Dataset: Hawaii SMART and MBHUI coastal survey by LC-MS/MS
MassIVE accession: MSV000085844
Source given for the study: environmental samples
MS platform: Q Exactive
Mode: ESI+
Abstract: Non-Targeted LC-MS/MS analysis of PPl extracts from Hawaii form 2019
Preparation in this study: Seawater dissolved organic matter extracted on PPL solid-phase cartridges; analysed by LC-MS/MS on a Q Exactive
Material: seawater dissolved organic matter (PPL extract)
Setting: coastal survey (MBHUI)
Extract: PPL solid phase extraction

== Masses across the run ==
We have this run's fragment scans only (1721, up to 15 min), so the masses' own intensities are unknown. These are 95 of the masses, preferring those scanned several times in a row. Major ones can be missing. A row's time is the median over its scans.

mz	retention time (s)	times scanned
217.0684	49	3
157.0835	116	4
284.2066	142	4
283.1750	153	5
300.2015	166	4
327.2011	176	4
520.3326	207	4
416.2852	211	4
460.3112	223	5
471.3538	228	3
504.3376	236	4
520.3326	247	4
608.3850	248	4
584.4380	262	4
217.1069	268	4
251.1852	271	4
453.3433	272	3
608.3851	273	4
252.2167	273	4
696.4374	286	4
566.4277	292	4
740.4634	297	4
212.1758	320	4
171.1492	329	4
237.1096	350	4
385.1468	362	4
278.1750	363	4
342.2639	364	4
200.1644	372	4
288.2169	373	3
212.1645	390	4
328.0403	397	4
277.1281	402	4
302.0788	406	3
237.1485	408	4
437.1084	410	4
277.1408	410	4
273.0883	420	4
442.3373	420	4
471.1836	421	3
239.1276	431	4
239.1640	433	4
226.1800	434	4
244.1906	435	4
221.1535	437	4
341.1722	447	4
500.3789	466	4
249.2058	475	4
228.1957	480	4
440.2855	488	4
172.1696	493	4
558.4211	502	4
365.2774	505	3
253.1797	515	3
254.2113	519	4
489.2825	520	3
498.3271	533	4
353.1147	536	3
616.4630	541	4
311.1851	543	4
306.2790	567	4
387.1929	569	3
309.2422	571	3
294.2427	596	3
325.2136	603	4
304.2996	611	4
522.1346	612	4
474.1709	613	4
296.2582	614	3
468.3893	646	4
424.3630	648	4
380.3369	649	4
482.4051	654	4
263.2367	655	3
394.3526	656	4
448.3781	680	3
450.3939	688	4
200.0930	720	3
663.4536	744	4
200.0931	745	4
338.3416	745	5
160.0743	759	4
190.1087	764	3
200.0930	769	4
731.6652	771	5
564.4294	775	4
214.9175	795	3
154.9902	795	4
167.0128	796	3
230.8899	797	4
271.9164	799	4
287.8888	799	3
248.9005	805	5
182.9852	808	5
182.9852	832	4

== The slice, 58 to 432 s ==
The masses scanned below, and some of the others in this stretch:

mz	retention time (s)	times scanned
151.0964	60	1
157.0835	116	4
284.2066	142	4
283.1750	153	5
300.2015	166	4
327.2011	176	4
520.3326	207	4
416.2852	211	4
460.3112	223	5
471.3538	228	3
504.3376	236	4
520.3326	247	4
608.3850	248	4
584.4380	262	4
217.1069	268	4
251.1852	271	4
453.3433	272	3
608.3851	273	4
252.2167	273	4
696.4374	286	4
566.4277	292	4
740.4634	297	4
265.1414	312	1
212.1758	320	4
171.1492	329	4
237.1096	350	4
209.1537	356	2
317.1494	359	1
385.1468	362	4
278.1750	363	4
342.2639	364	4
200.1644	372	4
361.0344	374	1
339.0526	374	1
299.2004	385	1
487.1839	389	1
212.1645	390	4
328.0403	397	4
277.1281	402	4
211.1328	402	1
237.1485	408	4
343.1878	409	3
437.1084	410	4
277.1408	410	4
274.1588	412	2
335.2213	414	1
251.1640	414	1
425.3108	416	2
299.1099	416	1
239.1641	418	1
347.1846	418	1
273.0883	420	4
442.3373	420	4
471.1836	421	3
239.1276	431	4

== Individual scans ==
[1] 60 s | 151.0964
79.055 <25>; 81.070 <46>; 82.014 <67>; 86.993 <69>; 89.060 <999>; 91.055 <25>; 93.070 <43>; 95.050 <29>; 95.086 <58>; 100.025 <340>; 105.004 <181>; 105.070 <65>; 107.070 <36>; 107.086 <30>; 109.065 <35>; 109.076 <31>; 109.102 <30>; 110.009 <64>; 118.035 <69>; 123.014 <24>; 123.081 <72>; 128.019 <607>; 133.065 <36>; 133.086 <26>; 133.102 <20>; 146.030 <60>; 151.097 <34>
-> Likely Triethylene glycol, OCCOCCOCCO (C6H14O4, [M+H]+).

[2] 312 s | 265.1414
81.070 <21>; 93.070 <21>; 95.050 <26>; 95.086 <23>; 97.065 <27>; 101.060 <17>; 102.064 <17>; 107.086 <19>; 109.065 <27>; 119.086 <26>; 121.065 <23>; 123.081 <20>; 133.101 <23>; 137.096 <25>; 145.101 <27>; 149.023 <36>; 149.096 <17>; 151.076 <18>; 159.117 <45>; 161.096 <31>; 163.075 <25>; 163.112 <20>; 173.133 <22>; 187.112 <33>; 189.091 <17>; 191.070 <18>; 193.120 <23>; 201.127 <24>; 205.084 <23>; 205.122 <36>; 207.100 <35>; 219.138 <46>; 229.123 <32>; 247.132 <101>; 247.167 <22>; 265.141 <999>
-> Neutral losses: H2O to 247.132, CH2O2 to 219.138, C2H4O2 to 205.122, CH2O2 + H2O to 201.127. By mass alone: 137.096 C9H13O+, 123.081 C8H11O+, 109.065 C7H9O+, 107.086 C8H11+, 101.060 C5H9O2+, 97.065 C6H9O+, 95.086 C7H11+, 95.050 C6H7O+, 93.070 C7H9+, 81.070 C6H9+.

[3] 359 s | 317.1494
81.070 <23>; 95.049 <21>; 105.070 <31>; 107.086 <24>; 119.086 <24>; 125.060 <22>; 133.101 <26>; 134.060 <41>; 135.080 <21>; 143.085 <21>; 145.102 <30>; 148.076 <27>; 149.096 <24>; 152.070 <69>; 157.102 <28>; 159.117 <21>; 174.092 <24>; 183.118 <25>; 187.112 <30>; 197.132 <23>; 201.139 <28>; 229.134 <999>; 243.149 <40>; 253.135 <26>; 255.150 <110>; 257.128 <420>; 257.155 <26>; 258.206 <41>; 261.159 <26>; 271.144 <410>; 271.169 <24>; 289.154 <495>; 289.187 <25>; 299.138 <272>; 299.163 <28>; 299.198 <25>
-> C17H21N2O4+; most likely C17H20N2O4 as [M+H]+. No structure assigned. Class: Tetrapyrroles and derivatives.
Possible structures for C17H20N2O4 [M+H]+ (probability): CCC1=C(C)C(=O)NC1=Cc1[nH]c(C=O)c(CCC(=O)O)c1C (in silico): 0.11; CCC1=C(C)C(=Cc2[nH]c(C=O)c(CCC(=O)O)c2C)NC1=O (in silico): 0.05; other: 0.84
Annotated peaks: 134.060 C8H8NO+; 152.070 C8H10NO2+; 229.134 C14H17N2O+ loss of C3H4O3; 243.149 C15H19N2O+ loss of C2H2O3; 255.150 C16H19N2O+ loss of CH2O3; 257.128 C15H17N2O2+ loss of C2H4O2; 271.144 C16H19N2O2+ loss of CH2O2

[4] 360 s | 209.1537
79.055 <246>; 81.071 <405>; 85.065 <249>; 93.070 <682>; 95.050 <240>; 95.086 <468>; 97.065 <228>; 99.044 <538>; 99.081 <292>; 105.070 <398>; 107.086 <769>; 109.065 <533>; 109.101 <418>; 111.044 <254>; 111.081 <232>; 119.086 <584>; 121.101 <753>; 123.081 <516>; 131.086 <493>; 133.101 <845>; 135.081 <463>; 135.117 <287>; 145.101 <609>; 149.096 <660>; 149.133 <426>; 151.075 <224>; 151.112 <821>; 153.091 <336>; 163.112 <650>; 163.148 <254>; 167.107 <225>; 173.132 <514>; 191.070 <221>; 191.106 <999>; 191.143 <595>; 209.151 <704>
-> C13H21O2+; most likely C13H20O2 as [M+H]+. No structure assigned.
Possible structures for C13H20O2 [M+H]+ (probability): CC(=O)C=CC12OC1(C)CCCC2(C)C: 0.14; other: 0.86
Annotated peaks: 79.055 C6H7+; 81.071 C6H9+; 85.065 C5H9O+; 93.070 C7H9+; 95.050 C6H7O+; 95.086 C7H11+; 97.065 C6H9O+; 99.044 C5H7O2+; 99.081 C6H11O+; 105.070 C8H9+; 107.086 C8H11+; 109.065 C7H9O+; 109.101 C8H13+; 111.044 C6H7O2+ loss of C7H14; 111.081 C7H11O+ loss of C6H10O; 119.086 C9H11+ loss of C4H10O2; 123.081 C8H11O+ loss of C5H10O; 131.086 C10H11+; 133.101 C10H13+ loss of C3H8O2; 135.081 C9H11O+ loss of C4H10O; 135.117 C10H15+ loss of C3H6O2; 145.101 C11H13+; 149.096 C10H13O+ loss of C3H8O; 149.133 C11H17+ loss of C2H4O2; 151.075 C9H11O2+ loss of C4H10; 151.112 C10H15O+ loss of C3H6O; 153.091 C9H13O2+ loss of C4H8; 163.112 C11H15O+ loss of C2H6O; 163.148 C12H19+ loss of CH2O2; 167.107 C10H15O2+ loss of C3H6; 173.132 C13H17+ loss of 2 H2O; 191.143 C13H19O+ loss of H2O

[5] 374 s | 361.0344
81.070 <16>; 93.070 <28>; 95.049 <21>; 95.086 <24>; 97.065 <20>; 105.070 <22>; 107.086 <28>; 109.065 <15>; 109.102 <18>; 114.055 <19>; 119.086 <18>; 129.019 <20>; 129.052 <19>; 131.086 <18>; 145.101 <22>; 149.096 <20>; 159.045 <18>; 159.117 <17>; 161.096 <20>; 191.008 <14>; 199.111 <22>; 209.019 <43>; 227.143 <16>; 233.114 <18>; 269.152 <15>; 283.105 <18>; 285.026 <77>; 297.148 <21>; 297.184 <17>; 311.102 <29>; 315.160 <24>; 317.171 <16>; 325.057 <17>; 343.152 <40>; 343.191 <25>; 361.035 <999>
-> By mass alone: 159.117 C12H15+, 149.096 C10H13O+, 131.086 C10H11+, 129.019 C5H5O4+, 119.086 C9H11+, 114.055 C5H8NO2+, 109.102 C8H13+, 109.065 C7H9O+, 107.086 C8H11+, 105.070 C8H9+, 97.065 C6H9O+, 95.086 C7H11+, 95.049 C6H7O+, 93.070 C7H9+, 81.070 C6H9+.

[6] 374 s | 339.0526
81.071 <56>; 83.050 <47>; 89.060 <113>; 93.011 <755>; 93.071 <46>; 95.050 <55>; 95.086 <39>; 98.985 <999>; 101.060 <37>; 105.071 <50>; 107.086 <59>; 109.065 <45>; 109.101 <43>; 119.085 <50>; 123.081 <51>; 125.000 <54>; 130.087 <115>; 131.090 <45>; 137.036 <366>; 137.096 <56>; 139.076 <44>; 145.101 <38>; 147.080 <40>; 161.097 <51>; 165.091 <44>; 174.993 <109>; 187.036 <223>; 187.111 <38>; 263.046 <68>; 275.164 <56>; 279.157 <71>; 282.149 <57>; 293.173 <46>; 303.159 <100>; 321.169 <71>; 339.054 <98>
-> By mass alone: 137.096 C9H13O+, 130.087 C6H12NO2+, 123.081 C8H11O+, 107.086 C8H11+, 105.071 C8H9+, 95.050 C6H7O+, 89.060 C4H9O2+, 81.071 C6H9+.

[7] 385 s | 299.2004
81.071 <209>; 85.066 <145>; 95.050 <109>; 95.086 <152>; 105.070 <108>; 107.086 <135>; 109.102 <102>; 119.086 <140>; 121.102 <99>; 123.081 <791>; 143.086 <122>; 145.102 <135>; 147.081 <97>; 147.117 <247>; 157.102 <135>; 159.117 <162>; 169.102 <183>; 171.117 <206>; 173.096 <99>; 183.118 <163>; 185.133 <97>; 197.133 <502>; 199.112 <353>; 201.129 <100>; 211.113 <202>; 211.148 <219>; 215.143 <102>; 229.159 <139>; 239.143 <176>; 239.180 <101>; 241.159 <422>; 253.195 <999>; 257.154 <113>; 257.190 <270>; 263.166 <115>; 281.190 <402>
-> Neutral losses: H2O to 281.190, C2H2O to 257.190, C3H6 to 257.154, CH2O2 to 253.195. By mass alone: 173.096 C12H13O+, 171.117 C13H15+, 169.102 C13H13+, 159.117 C12H15+, 157.102 C12H13+, 145.102 C11H13+, 143.086 C11H11+, 123.081 C8H11O+, 119.086 C9H11+, 109.102 C8H13+, 107.086 C8H11+, 105.070 C8H9+, 95.086 C7H11+, 95.050 C6H7O+, 85.066 C5H9O+, 81.071 C6H9+.

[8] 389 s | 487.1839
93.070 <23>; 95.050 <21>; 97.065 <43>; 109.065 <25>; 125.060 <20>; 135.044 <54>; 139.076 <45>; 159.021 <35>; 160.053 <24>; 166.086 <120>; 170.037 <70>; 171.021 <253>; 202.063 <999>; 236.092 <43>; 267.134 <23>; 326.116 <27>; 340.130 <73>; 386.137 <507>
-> Candidate ion formulas, none certain: C22H32ClN2O8+ 0.09.

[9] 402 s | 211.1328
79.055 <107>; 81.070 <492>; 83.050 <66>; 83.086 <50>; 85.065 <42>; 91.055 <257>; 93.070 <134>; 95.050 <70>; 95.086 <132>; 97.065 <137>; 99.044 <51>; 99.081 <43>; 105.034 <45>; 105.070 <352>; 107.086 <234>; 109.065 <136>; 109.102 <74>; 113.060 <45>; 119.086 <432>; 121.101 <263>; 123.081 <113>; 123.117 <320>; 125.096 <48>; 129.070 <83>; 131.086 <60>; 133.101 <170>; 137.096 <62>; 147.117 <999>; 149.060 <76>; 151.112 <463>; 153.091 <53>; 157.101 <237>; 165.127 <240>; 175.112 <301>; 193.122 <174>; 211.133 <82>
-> A weak lead: FA 12:2;O2, C12H20O4, [M+H-H2O]+.
Annotated peaks: 79.055 C6H7+; 81.070 C6H9+; 83.050 C5H7O+; 83.086 C6H11+; 85.065 C5H9O+; 91.055 C7H7+; 93.070 C7H9+; 95.050 C6H7O+; 95.086 C7H11+; 97.065 C6H9O+; 99.044 C5H7O2+; 99.081 C6H11O+; 105.034 C7H5O+; 105.070 C8H9+; 107.086 C8H11+; 109.065 C7H9O+; 109.102 C8H13+; 113.060 C6H9O2+ loss of C6H10O; 119.086 C9H11+ loss of C3H8O3; 123.081 C8H11O+ loss of C4H8O2; 123.117 C9H15+ loss of C3H4O3; 125.096 C8H13O+ loss of C4H6O2; 129.070 C10H9+; 131.086 C10H11+; 133.101 C10H13+ loss of C2H6O3; 137.096 C9H13O+ loss of C3H6O2; 147.117 C11H15+ loss of CH2O2 + H2O; 149.060 C9H9O2+; 151.112 C10H15O+ loss of C2H4O2; 153.091 C9H13O2+ loss of C3H6O; 157.101 C12H13+ loss of 3 H2O; 165.127 C11H17O+ loss of CH2O2; 175.112 C12H15O+ loss of 2 H2O; 193.122 C12H17O2+ loss of H2O; 211.133 C12H19O3+ precursor

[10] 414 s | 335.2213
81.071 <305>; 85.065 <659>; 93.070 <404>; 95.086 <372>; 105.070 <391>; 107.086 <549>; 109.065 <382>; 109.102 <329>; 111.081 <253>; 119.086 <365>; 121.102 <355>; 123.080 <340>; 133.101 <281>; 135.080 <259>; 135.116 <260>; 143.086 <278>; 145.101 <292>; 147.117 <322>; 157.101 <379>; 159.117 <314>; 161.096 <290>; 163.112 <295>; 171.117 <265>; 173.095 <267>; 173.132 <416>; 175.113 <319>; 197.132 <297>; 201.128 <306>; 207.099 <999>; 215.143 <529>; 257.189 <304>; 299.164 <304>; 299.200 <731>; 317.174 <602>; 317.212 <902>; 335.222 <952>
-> Ion formula C20H31O4+; adduct and structure open.
Possible structures for C20H30O4 [M+H]+ (probability): C=C(C)C1CCC23CCC4(CCC(C(=C)C)CC4(O)O2)OC3(O)C1: 0.07; C=C1CCC2(O)C(=C)COC2C=C(C)CCC2OC1CCC2(C)O: 0.04; CC(C)=C1CCC2(C)CCC3(OC(CC3C)CC3(C)OC3C1=O)O2: 0.04; other: 0.85
Annotated peaks: 81.071 C6H9+; 85.065 C5H9O+; 93.070 C7H9+; 95.086 C7H11+; 105.070 C8H9+; 107.086 C8H11+; 109.065 C7H9O+; 109.102 C8H13+; 111.081 C7H11O+; 119.086 C9H11+; 123.080 C8H11O+; 133.101 C10H13+; 135.116 C10H15+; 143.086 C11H11+; 145.101 C11H13+; 147.117 C11H15+; 157.101 C12H13+; 159.117 C12H15+; 161.096 C11H13O+; 163.112 C11H15O+; 171.117 C13H15+; 173.132 C13H17+; 175.113 C12H15O+; 201.128 C14H17O+; 215.143 C15H19O+; 317.212 C20H29O3+ loss of H2O; 335.222 C20H31O4+ precursor

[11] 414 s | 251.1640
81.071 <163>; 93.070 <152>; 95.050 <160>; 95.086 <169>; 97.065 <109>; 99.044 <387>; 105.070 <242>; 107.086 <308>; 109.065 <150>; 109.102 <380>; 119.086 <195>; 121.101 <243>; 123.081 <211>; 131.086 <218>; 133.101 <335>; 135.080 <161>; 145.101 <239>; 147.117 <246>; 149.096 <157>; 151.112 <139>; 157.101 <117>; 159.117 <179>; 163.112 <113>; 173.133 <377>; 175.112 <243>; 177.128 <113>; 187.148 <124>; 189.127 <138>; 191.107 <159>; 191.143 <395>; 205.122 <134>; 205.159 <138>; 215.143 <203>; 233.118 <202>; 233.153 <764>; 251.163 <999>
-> C15H23O3+; most likely C15H22O3 as [M+H]+. No structure assigned.
Annotated peaks: 81.071 C6H9+; 93.070 C7H9+; 95.050 C6H7O+; 95.086 C7H11+; 97.065 C6H9O+; 99.044 C5H7O2+; 105.070 C8H9+; 107.086 C8H11+; 109.065 C7H9O+; 109.102 C8H13+; 119.086 C9H11+; 123.081 C8H11O+; 131.086 C10H11+; 133.101 C10H13+; 135.080 C9H11O+; 145.101 C11H13+; 147.117 C11H15+; 149.096 C10H13O+; 151.112 C10H15O+; 157.101 C12H13+; 159.117 C12H15+ loss of C3H8O3; 163.112 C11H15O+ loss of C4H8O2; 173.133 C13H17+ loss of C2H6O3; 175.112 C12H15O+ loss of C3H8O2; 177.128 C12H17O+ loss of C3H6O2; 187.148 C14H19+ loss of CH2O2 + H2O; 191.107 C12H15O2+ loss of C3H8O; 191.143 C13H19O+ loss of C2H4O2; 205.122 C13H17O2+ loss of C2H6O; 205.159 C14H21O+ loss of CH2O2; 233.153 C15H21O2+ loss of H2O; 251.163 C15H23O3+ precursor

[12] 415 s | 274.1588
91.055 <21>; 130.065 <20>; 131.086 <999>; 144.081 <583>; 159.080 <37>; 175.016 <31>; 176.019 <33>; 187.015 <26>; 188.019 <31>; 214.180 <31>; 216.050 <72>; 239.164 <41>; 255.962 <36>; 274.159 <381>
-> Candidate ion formulas, none certain: C20H20N+ 0.93. If right, neutral C20H19N, [M+H]+. If C20H20N+: fragments: 144.081 C10H10N+, 131.086 C10H11+.

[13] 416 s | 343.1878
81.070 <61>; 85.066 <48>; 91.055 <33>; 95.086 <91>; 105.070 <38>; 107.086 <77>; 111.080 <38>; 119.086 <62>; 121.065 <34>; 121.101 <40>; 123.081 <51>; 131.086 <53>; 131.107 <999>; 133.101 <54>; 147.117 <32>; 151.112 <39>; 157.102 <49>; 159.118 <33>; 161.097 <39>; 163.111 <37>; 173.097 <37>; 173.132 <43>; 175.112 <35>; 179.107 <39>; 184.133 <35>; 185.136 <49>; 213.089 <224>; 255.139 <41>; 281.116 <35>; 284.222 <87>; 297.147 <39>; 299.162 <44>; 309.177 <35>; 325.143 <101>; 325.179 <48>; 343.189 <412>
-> Tentative composition C17H23N6O2+. The call may need more than this one scan.
Possible structures for C17H22N6O2 [M+H]+ (probability): NC(N)=NCCCC1NC(=O)C(Cc2c[nH]c3ccccc23)NC1=O: 0.22; other: 0.78
Annotated peaks: 81.070 C6H9+; 85.066 C5H9O+; 95.086 C7H11+; 107.086 C8H11+; 119.086 C9H11+; 123.081 C8H11O+; 131.086 C10H11+; 131.107 C7H15O2+; 133.101 C10H13+; 157.102 C12H13+; 173.132 C13H17+; 213.089 C10H9N6+; 299.162 C15H19N6O+ loss of C2H4O; 325.179 C17H21N6O+ loss of H2O; 343.189 C17H23N6O2+ precursor

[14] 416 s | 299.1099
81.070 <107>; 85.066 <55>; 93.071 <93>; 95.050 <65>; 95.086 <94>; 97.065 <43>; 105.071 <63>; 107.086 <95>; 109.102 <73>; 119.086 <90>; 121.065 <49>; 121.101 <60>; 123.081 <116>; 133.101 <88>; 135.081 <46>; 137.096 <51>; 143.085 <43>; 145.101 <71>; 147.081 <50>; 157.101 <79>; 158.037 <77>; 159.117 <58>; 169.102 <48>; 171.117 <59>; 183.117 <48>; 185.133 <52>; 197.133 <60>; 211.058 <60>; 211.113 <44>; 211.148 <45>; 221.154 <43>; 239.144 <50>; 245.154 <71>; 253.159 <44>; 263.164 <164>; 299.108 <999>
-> By mass alone: 171.117 C13H15+, 169.102 C13H13+, 159.117 C12H15+, 157.101 C12H13+, 145.101 C11H13+, 143.085 C11H11+, 137.096 C9H13O+, 135.081 C9H11O+, 133.101 C10H13+, 123.081 C8H11O+, 121.065 C8H9O+, 119.086 C9H11+, 109.102 C8H13+, 107.086 C8H11+, 105.071 C8H9+, 97.065 C6H9O+, 95.086 C7H11+, 95.050 C6H7O+, 93.071 C7H9+, 81.070 C6H9+.

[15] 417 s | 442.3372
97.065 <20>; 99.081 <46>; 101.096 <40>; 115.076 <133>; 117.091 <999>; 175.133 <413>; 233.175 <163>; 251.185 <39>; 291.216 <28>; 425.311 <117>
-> Likely PPG (7), CC(O)COC(C)COC(C)COC(C)COC(C)COC(C)COC(C)CO (C21H44O8, [M+NH4]+). Class: Organooxygen compounds.
Possible structures for C21H44O8 [M+NH4]+ (probability): PPG (7), CC(O)COC(C)COC(C)COC(C)COC(C)COC(C)COC(C)CO: 0.76; CC(O)COCC(C)OCC(C)OCC(C)OCC(C)OCC(C)OCC(C)O: 0.04; other: 0.20
Annotated peaks: 99.081 C6H11O+; 101.096 C6H13O+; 115.076 C6H11O2+; 117.091 C6H13O2+; 175.133 C9H19O3+; 233.175 C12H25O4+; 425.311 C21H45O8+ loss of NH3

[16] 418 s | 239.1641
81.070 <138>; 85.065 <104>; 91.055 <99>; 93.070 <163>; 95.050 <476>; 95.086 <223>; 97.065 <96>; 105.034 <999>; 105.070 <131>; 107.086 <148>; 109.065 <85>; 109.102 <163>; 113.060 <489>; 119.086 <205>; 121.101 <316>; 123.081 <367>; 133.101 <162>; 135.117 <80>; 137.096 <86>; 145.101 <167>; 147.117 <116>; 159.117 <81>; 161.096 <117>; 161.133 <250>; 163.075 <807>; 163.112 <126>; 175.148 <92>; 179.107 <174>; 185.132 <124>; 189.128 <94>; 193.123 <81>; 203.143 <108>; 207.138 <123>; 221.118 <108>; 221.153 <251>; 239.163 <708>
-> Neutral losses: H2O to 221.153, CH4O to 207.138, 2 H2O to 203.143, 3 H2O to 185.132. By mass alone: 163.112 C11H15O+, 161.133 C12H17+, 147.117 C11H15+, 135.117 C10H15+, 133.101 C10H13+, 123.081 C8H11O+, 119.086 C9H11+, 113.060 C6H9O2+, 109.102 C8H13+, 109.065 C7H9O+, 107.086 C8H11+, 105.070 C8H9+, 97.065 C6H9O+, 95.086 C7H11+, 95.050 C6H7O+, 93.070 C7H9+, 91.055 C7H7+, 85.065 C5H9O+, 81.070 C6H9+.

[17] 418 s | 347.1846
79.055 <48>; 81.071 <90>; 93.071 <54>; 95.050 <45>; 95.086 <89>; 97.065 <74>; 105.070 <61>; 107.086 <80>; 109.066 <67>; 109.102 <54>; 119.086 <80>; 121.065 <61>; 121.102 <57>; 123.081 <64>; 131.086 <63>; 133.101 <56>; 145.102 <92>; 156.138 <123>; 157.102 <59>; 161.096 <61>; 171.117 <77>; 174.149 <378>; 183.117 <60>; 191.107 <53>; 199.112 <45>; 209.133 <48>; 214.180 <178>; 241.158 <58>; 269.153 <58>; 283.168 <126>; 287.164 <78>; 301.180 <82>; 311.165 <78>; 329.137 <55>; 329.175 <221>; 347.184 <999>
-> Neutral losses: H2O to 329.175, 2 H2O to 311.165, CH2O2 to 301.180, C2H4O2 to 287.164. By mass alone: 174.149 C9H20NO2+, 171.117 C13H15+, 157.102 C12H13+, 145.102 C11H13+, 133.101 C10H13+, 131.086 C10H11+, 123.081 C8H11O+, 121.065 C8H9O+, 119.086 C9H11+, 109.102 C8H13+, 109.066 C7H9O+, 107.086 C8H11+, 105.070 C8H9+, 97.065 C6H9O+, 95.086 C7H11+, 95.050 C6H7O+, 93.071 C7H9+, 81.071 C6H9+, 79.055 C6H7+.

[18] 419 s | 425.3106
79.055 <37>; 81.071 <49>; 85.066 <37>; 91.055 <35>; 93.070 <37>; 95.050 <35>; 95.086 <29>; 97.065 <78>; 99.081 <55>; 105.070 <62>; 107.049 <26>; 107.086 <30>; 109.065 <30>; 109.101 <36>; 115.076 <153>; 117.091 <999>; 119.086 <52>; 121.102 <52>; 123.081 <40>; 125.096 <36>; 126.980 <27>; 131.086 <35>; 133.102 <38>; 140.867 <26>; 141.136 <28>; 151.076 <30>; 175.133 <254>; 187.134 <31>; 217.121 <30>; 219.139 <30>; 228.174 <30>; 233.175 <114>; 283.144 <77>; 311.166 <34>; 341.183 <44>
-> Comes out with scan 15, and the two masses fit one molecule, C21H44O8, as [M+NH4]+ there and [M+H]+ here. [M+H]+ of C21H44O8; probably PPG (7), CC(O)COC(C)COC(C)COC(C)COC(C)COC(C)COC(C)CO or a near isomer. Class: Organooxygen compounds.
Possible structures for C21H44O8 [M+H]+ (probability): PPG (7), CC(O)COC(C)COC(C)COC(C)COC(C)COC(C)COC(C)CO: 0.29; CC(O)COCC(C)OCC(C)OCC(C)OCC(C)OCC(C)OCC(C)O: 0.05; OCCCOCCCOCCCOCCCOCCCOCCCOCCCO: 0.04; other: 0.62
Annotated peaks: 81.071 C6H9+; 97.065 C6H9O+; 99.081 C6H11O+; 105.070 C8H9+; 115.076 C6H11O2+; 117.091 C6H13O2+; 119.086 C9H11+; 175.133 C9H19O3+; 233.175 C12H25O4+

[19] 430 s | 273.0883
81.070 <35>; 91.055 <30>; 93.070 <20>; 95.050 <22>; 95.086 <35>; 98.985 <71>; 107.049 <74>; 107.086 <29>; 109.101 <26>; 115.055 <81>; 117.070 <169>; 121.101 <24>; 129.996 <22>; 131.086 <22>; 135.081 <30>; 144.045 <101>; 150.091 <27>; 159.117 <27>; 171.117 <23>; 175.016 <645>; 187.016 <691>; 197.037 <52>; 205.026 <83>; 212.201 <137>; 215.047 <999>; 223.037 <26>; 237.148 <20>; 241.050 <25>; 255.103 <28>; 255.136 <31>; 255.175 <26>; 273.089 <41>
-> Tentative composition C12H18O5P+.
Annotated peaks: 98.985 H4O4P+; 107.049 C7H7O+; 115.055 C9H7+; 117.070 C9H9+; 175.016 C6H8O4P+ loss of C6H10O; 187.016 C7H8O4P+ loss of C5H10O; 197.037 C9H10O3P+ loss of C3H8O2; 205.026 C7H10O5P+ loss of C5H8; 215.047 C9H12O4P+ loss of C3H6O; 273.089 C12H18O5P+ precursor

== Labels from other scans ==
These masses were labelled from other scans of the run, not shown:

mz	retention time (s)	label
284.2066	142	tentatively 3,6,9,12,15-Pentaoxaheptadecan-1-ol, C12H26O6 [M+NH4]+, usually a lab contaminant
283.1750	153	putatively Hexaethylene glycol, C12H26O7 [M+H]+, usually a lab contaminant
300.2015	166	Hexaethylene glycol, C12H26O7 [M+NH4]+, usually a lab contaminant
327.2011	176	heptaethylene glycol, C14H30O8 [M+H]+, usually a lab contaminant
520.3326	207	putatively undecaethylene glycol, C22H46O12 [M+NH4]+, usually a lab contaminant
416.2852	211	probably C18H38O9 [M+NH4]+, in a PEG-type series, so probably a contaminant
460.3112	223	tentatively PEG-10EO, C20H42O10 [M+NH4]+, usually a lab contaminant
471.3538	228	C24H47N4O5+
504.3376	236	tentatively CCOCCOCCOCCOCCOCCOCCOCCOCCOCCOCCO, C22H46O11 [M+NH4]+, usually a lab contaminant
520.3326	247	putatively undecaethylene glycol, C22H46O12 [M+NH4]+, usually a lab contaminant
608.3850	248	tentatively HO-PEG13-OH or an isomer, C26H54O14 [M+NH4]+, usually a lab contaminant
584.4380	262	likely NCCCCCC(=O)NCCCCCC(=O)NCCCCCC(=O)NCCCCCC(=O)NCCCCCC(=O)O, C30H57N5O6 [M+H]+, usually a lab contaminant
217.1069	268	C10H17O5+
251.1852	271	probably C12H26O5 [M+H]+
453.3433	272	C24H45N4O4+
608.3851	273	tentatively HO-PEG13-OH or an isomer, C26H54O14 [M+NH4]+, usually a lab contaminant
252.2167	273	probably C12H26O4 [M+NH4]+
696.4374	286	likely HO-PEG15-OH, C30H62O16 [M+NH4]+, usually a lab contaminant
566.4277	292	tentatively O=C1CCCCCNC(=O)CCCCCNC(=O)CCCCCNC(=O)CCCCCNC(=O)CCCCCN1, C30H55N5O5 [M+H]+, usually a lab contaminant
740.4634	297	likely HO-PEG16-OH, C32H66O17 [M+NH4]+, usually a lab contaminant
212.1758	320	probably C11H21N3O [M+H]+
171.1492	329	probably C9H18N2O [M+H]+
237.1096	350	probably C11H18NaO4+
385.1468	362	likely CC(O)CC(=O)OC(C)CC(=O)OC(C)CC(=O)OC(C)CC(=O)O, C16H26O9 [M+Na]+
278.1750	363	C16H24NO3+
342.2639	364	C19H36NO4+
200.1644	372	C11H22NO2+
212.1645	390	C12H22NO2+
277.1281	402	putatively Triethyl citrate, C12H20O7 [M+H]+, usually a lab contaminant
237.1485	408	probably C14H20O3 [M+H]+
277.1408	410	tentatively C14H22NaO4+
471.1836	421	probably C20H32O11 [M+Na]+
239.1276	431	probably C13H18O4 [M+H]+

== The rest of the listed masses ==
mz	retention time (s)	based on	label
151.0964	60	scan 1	likely Triethylene glycol, C6H14O4 [M+H]+, usually a lab contaminant
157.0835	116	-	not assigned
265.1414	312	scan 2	not assigned
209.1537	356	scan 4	probably C13H20O2 [M+H]+
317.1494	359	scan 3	probably C17H20N2O4 [M+H]+
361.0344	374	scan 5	not assigned
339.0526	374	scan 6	not assigned
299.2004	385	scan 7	not assigned
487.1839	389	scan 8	not assigned
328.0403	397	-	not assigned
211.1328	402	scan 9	tentatively FA 12:2;O2, C12H20O4 [M+H-H2O]+
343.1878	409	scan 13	tentatively C17H23N6O2+
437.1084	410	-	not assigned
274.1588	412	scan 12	not assigned
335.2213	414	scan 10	C20H31O4+
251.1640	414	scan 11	probably C15H22O3 [M+H]+
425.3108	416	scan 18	likely PPG (7) or an isomer, C21H44O8 [M+H]+, usually a lab contaminant
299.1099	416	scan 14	not assigned
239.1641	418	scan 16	not assigned
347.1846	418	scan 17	not assigned
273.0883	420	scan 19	tentatively C12H18O5P+
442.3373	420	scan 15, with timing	probably [M+NH4]+ of the molecule that gives 425.3108 (likely PPG (7) or an isomer), usually a lab contaminant

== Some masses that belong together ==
- At 416 s, 2 masses probably come from one molecule, likely PPG (7) or an isomer (C21H44O8), usually a lab contaminant: 425.3108 [M+H]+ and 442.3373 [M+NH4]+.